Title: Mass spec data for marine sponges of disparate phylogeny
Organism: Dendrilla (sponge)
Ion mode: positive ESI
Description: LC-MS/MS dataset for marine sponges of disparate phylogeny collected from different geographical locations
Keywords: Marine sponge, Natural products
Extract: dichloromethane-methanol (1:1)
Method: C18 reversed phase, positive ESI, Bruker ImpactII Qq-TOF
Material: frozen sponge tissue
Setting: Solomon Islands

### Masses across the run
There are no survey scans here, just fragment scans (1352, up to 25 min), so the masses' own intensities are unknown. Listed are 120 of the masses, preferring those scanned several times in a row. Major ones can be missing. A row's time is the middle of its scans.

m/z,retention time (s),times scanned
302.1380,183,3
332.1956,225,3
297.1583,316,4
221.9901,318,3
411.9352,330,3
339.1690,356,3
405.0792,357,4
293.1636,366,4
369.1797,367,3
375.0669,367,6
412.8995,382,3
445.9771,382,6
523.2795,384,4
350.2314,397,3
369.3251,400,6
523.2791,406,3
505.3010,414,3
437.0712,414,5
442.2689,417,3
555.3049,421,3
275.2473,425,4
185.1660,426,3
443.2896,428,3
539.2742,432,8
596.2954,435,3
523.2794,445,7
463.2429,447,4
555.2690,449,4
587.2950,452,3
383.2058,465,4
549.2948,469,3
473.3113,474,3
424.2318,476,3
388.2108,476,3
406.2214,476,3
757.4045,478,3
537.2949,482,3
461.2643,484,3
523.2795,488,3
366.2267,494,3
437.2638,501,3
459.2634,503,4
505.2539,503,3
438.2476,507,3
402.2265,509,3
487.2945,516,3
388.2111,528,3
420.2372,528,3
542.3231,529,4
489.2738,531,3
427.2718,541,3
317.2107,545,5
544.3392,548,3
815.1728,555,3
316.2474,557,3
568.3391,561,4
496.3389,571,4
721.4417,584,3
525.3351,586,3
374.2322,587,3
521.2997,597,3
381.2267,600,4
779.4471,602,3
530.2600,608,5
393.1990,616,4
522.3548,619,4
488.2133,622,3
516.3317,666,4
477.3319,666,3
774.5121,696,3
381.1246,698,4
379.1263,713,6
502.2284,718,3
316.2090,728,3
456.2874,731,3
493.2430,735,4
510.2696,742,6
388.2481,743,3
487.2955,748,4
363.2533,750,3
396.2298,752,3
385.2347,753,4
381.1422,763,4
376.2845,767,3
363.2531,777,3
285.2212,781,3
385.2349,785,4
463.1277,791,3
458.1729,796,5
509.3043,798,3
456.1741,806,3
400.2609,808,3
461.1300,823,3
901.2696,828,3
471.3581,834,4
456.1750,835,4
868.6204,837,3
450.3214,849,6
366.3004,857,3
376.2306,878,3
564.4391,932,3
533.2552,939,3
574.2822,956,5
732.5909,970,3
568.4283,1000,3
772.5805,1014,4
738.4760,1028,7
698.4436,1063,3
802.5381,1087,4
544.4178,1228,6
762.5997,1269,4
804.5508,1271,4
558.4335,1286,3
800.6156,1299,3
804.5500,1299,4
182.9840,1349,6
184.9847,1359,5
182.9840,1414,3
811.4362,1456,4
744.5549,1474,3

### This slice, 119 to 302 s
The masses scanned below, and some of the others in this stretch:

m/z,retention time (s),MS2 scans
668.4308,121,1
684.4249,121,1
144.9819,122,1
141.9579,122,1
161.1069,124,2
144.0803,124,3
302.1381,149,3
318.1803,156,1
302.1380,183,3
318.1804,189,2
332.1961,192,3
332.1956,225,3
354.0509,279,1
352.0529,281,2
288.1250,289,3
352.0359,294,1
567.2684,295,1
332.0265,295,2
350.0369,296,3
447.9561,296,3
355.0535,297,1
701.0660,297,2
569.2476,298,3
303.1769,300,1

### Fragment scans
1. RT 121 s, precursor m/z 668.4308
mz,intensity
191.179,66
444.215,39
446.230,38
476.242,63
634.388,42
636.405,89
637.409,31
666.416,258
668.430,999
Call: Likely formula C43H57NO5 ([M+H]+, ion C43H58NO5+).
Annotated peaks: 668.430 precursor | 636.405 C42H54NO4+ (CH4O lost) | 634.388 C42H52NO4+ | 476.242 C29H34NO5+ (C14H24 lost) | 446.230 C28H32NO4+ | 444.215 C28H30NO4+ | 191.179 C14H23+

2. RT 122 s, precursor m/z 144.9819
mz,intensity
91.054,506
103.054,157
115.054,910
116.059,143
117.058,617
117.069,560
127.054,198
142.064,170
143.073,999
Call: Likely inorganic or metal-containing ion. This scan alone may not settle the call.

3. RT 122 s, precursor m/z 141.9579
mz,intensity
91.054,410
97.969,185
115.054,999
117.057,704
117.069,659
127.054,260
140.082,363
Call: Losses from the precursor: CO2 to 97.969.

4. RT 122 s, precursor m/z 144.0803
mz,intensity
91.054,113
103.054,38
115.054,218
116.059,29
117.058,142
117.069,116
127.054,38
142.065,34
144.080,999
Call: Composition C10H10N+; not identified further. Likely class: Indoles and derivatives.
Annotated peaks: 144.080 precursor | 127.054 C10H7+ (NH3 lost) | 117.069 C9H9+ (HCN lost) | 115.054 C9H7+ (CH3N lost) | 103.054 C8H7+ (C2H3N lost) | 91.054 C7H7+ (C3H3N lost)

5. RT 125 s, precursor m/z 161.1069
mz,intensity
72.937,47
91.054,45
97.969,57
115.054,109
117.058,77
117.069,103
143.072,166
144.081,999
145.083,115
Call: Likely Tryptamine, NCCc1c[nH]c2ccccc12 (C10H12N2, [M+H]+). Likely class: Indoles and derivatives.
Possible structures for C10H12N2 [M+H]+ (probability): Tryptamine, NCCc1c[nH]c2ccccc12 (81%) | something else (19%)
Annotated peaks: 144.081 C10H10N+ (NH3 lost) | 117.069 C9H9+ (CH4N2 lost) | 115.054 C9H7+ (CH6N2 lost) | 91.054 C7H7+ (C3H6N2 lost)

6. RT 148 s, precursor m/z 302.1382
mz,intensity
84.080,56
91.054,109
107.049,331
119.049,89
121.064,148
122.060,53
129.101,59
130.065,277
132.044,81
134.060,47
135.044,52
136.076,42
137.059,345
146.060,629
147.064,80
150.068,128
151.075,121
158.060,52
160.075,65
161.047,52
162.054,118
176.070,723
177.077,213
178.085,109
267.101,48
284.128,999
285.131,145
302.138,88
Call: Likely formula C17H19NO4 ([M+H]+, ion C17H20NO4+).
Annotated peaks: 302.138 precursor | 284.128 C17H18NO3+ (H2O lost) | 267.101 C17H15O3+ (H2O + NH3 lost) | 178.085 C10H12NO2+ (C7H8O2 lost) | 176.070 C10H10NO2+ (C7H10O2 lost) | 162.054 C9H8NO2+ (C8H12O2 lost) | 160.075 C10H10NO+ (C7H10O3 lost) | 158.060 C10H8NO+ (C7H12O3 lost) | 151.075 C9H11O2+ (C8H9NO2 lost) | 146.060 C9H8NO+ (C8H12O3 lost) | 137.059 C8H9O2+ (C9H11NO2 lost) | 136.076 C8H10NO+ (C9H10O3 lost) | 135.044 C8H7O2+ (C9H13NO2 lost) | 134.060 C8H8NO+ (C9H12O3 lost) | 132.044 C8H6NO+ (C9H14O3 lost) | 130.065 C9H8N+ (C8H12O4 lost) | 122.060 C7H8NO+ (C10H12O3 lost) | 121.064 C8H9O+ (C9H11NO3 lost) | 119.049 C8H7O+ (C9H13NO3 lost) | 107.049 C7H7O+ (C10H13NO3 lost) | 91.054 C7H7+ | 84.080 C5H10N+

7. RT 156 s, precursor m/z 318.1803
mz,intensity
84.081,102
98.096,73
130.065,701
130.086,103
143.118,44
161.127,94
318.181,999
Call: Likely formula C17H23N3O3 ([M+H]+, ion C17H24N3O3+). Likely class: Carboxylic acids and derivatives.
Possible structures for C17H23N3O3 [M+H]+ (probability): CNCCCCC(NC(=O)Cc1c[nH]c2ccccc12)C(=O)O (in silico) (12%) | something else (88%)
Annotated peaks: 318.181 precursor | 161.127 C7H17N2O2+ (C10H7NO lost) | 143.118 C7H15N2O+ (C10H9NO2 lost) | 130.086 C6H12NO2+ (C11H12N2O lost) | 130.065 C9H8N+ (C8H16N2O3 lost) | 98.096 C6H12N+ | 84.081 C5H10N+

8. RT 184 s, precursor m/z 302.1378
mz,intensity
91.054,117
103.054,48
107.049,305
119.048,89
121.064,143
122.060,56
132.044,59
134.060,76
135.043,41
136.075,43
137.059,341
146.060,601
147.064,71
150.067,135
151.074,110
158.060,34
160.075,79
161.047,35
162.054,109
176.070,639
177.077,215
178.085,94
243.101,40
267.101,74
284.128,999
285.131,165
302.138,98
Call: Likely formula C17H19NO4 ([M+H]+, ion C17H20NO4+).
Annotated peaks: 302.138 precursor | 284.128 C17H18NO3+ (H2O lost) | 267.101 C17H15O3+ (H2O + NH3 lost) | 178.085 C10H12NO2+ (C7H8O2 lost) | 176.070 C10H10NO2+ (C7H10O2 lost) | 162.054 C9H8NO2+ (C8H12O2 lost) | 160.075 C10H10NO+ (C7H10O3 lost) | 151.074 C9H11O2+ (C8H9NO2 lost) | 146.060 C9H8NO+ (C8H12O3 lost) | 137.059 C8H9O2+ (C9H11NO2 lost) | 136.075 C8H10NO+ (C9H10O3 lost) | 135.043 C8H7O2+ (C9H13NO2 lost) | 134.060 C8H8NO+ (C9H12O3 lost) | 132.044 C8H6NO+ (C9H14O3 lost) | 122.060 C7H8NO+ (C10H12O3 lost) | 121.064 C8H9O+ (C9H11NO3 lost) | 119.048 C8H7O+ (C9H13NO3 lost) | 107.049 C7H7O+ (C10H13NO3 lost) | 103.054 C8H7+ (C9H13NO4 lost) | 91.054 C7H7+

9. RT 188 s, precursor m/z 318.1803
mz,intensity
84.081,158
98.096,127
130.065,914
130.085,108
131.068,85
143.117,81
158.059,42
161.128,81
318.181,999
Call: Likely formula C17H23N3O3 ([M+H]+, ion C17H24N3O3+). Likely class: Carboxylic acids and derivatives.
Possible structures for C17H23N3O3 [M+H]+ (probability): CNCCCCC(NC(=O)Cc1c[nH]c2ccccc12)C(=O)O (in silico) (12%) | something else (88%)
Annotated peaks: 318.181 precursor | 161.128 C7H17N2O2+ (C10H7NO lost) | 158.059 C10H8NO+ (C7H16N2O2 lost) | 143.117 C7H15N2O+ (C10H9NO2 lost) | 130.085 C6H12NO2+ (C11H12N2O lost) | 130.065 C9H8N+ (C8H16N2O3 lost) | 98.096 C6H12N+ | 84.081 C5H10N+

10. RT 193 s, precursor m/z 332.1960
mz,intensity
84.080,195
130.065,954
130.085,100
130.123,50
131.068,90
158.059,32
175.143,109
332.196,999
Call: Likely formula C18H25N3O3 ([M+H]+, ion C18H26N3O3+).
Possible structures for C18H25N3O3 [M+H]+ (probability): CN(C)CCCCC(NC(=O)Cc1c[nH]c2ccccc12)C(=O)O (in silico) (20%) | something else (80%)
Annotated peaks: 332.196 precursor | 175.143 C8H19N2O2+ (C10H7NO lost) | 130.123 C7H16NO+ | 130.085 C6H12NO2+ | 130.065 C9H8N+ | 84.080 C5H10N+

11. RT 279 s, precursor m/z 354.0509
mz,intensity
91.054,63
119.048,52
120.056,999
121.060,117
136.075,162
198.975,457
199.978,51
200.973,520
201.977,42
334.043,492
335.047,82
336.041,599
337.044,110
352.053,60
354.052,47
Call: Losses from the precursor: H2O to 336.041, HF to 334.043. By mass alone: 91.054 C7H7+.

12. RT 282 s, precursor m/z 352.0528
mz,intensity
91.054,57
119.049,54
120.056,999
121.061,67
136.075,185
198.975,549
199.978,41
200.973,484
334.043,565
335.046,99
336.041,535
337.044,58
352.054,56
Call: Losses from the precursor: H2O to 334.043. By mass alone: 91.054 C7H7+.

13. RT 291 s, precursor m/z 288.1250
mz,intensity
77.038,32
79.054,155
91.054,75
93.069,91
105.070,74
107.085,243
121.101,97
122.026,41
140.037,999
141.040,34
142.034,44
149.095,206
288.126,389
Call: Ion formula probably C13H22NO4S+.
Annotated peaks: 288.126 precursor | 149.095 C10H13O+ (C3H9NO3S lost) | 140.037 C3H10NO3S+ (C10H12O lost) | 122.026 C3H8NO2S+ (C10H14O2 lost) | 121.101 C9H13+ (C4H9NO4S lost) | 107.085 C8H11+ (C5H11NO4S lost) | 105.070 C8H9+ (C5H13NO4S lost) | 93.069 C7H9+ (C6H13NO4S lost) | 91.054 C7H7+ (C6H15NO4S lost) | 79.054 C6H7+

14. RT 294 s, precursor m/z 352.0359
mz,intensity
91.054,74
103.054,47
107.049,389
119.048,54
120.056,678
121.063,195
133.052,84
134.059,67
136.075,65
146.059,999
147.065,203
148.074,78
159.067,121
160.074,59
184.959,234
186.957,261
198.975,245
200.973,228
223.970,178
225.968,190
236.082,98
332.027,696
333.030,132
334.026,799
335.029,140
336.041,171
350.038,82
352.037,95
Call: Losses from the precursor: H2O to 334.026. By mass alone: 91.054 C7H7+.

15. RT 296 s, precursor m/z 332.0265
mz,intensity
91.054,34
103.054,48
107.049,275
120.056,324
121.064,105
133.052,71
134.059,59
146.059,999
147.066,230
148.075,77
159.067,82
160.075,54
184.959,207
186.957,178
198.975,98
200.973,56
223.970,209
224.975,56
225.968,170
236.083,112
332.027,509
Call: Ion formula probably C16H15BrNO2+.
Annotated peaks: 332.027 precursor | 223.970 C9H7BrNO+ (C7H8O lost) | 198.975 C8H8BrO+ (C8H7NO lost) | 184.959 C7H6BrO+ (C9H9NO lost) | 160.075 C10H10NO+ (C6H5BrO lost) | 148.075 C9H10NO+ (C7H5BrO lost) | 146.059 C9H8NO+ (C7H7BrO lost) | 134.059 C8H8NO+ (C8H7BrO lost) | 121.064 C8H9O+ | 107.049 C7H7O+ | 103.054 C8H7+

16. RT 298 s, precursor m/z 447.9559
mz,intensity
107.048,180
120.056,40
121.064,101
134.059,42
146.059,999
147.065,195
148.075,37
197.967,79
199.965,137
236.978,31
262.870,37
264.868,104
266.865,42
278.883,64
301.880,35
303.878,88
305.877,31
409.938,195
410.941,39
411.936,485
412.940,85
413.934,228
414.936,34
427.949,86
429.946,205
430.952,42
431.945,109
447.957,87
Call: Likely inorganic or metal-containing ion.

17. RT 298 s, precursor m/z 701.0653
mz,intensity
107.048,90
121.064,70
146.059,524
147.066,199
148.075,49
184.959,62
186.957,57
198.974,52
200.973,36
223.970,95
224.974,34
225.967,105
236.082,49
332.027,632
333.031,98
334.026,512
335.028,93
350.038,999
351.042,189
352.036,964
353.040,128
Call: Tentative formulas, best first: C24H28BrF2N2O15+ 0.99. Under C24H28BrF2N2O15+: assigned ions: 198.974 C8H8BrO+, 186.957 C4H6BrF2O+, 148.075 C9H10NO+, 147.066 C6H11O4+, 146.059 C9H8NO+, 121.064 C8H9O+, 107.048 C7H7O+.

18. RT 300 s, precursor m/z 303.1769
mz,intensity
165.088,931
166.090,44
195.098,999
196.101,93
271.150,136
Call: Composition C11H23N6O4+; not identified further.
Annotated peaks: 271.150 C10H19N6O3+ (CH4O lost)

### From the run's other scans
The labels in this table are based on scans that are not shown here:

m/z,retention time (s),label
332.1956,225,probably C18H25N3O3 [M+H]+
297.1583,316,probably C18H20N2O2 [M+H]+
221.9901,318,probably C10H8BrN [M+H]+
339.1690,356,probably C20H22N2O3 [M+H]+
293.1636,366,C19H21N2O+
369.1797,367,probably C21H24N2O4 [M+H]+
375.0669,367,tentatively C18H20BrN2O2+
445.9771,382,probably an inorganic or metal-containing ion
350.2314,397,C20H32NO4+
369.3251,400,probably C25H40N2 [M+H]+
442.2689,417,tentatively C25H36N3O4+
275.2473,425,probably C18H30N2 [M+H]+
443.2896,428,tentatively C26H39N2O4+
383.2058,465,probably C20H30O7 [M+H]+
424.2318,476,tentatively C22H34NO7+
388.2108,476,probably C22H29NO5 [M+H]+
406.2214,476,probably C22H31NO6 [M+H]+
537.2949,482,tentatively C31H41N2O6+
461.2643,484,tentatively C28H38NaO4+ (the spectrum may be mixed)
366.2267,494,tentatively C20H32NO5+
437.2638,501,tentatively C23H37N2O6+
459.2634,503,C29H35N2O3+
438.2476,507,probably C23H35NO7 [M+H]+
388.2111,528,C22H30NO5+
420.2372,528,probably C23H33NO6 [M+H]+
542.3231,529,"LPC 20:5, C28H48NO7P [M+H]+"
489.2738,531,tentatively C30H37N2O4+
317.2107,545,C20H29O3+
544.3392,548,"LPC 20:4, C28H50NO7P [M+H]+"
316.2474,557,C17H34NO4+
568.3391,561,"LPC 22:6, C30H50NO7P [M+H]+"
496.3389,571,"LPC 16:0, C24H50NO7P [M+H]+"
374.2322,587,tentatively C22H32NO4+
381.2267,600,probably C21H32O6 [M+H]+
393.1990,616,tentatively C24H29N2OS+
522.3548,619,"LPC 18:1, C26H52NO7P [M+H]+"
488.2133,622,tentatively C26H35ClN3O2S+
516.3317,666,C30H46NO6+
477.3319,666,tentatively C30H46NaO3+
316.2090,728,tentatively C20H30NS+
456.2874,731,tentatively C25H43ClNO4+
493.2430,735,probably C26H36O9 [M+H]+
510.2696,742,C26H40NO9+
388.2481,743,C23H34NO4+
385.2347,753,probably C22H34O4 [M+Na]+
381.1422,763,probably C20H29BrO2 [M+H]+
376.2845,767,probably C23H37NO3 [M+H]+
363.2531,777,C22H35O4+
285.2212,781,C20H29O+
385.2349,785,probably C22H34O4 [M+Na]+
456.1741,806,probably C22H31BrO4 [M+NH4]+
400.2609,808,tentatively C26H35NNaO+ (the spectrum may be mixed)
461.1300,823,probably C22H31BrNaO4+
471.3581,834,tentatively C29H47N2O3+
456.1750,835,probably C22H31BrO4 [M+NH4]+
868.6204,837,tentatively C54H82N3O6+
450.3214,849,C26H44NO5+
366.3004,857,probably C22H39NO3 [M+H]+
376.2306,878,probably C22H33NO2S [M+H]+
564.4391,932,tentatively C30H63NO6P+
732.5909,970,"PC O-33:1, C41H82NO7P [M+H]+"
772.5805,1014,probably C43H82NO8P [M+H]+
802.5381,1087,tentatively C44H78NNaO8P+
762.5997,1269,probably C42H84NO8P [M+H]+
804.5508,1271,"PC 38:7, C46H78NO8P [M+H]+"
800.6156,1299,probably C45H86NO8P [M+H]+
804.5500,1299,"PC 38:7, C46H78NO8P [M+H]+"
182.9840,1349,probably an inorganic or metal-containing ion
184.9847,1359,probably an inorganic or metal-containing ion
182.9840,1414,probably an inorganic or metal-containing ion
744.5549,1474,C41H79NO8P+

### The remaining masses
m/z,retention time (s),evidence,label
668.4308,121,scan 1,probably C43H57NO5 [M+H]+
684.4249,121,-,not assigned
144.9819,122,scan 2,probably an inorganic or metal-containing ion
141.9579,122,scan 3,not assigned
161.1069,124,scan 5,"likely Tryptamine, C10H12N2 [M+H]+"
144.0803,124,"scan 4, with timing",probably [M+H-NH3]+ of the molecule that gives 161.1069 (likely Tryptamine)
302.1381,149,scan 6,probably C17H19NO4 [M+H]+
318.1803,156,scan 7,probably C17H23N3O3 [M+H]+
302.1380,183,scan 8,probably C17H19NO4 [M+H]+
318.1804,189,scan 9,probably C17H23N3O3 [M+H]+
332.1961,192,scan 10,probably C18H25N3O3 [M+H]+
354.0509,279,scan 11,not assigned
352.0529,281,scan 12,not assigned
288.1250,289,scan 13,tentatively C13H22NO4S+
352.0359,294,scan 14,not assigned
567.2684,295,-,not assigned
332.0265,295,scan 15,tentatively C16H15BrNO2+
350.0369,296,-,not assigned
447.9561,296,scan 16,probably an inorganic or metal-containing ion
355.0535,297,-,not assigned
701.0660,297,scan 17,not assigned
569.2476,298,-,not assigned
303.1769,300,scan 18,C11H23N6O4+
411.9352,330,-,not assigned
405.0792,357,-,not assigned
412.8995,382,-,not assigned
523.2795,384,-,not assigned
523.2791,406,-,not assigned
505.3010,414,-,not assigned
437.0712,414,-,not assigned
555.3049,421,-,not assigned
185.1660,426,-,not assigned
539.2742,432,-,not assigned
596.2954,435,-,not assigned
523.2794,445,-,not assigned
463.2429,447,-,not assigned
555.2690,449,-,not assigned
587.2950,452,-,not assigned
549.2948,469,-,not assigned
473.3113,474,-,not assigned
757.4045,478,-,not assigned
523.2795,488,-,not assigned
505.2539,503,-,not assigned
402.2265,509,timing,probably [M+H-2H2O]+ of the molecule that gives 438.2476 (C23H35NO7)
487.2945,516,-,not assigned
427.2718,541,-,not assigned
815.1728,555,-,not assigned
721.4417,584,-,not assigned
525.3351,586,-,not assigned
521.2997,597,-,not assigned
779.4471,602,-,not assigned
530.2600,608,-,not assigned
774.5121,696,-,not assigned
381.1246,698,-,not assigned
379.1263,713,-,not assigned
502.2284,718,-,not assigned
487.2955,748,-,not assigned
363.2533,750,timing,probably [M+H]+ of the molecule that gives 385.2347 (C22H34O4)
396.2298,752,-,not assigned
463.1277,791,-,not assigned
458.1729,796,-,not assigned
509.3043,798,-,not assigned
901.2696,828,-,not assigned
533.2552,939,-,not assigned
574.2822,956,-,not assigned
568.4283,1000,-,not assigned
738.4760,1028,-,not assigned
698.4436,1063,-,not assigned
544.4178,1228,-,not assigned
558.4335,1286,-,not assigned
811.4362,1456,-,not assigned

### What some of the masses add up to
- At 124 s, 2 masses probably come from one molecule, likely Tryptamine (C10H12N2): 161.1069 [M+H]+ and 144.0803 [M+H-NH3]+.
- At 507 s, 2 masses probably come from one molecule, C23H35NO7: 438.2476 [M+H]+ and 402.2265 [M+H-2H2O]+.
- At 753 s, 2 masses probably come from one molecule, C22H34O4: 385.2347 [M+Na]+ and 363.2533 [M+H]+.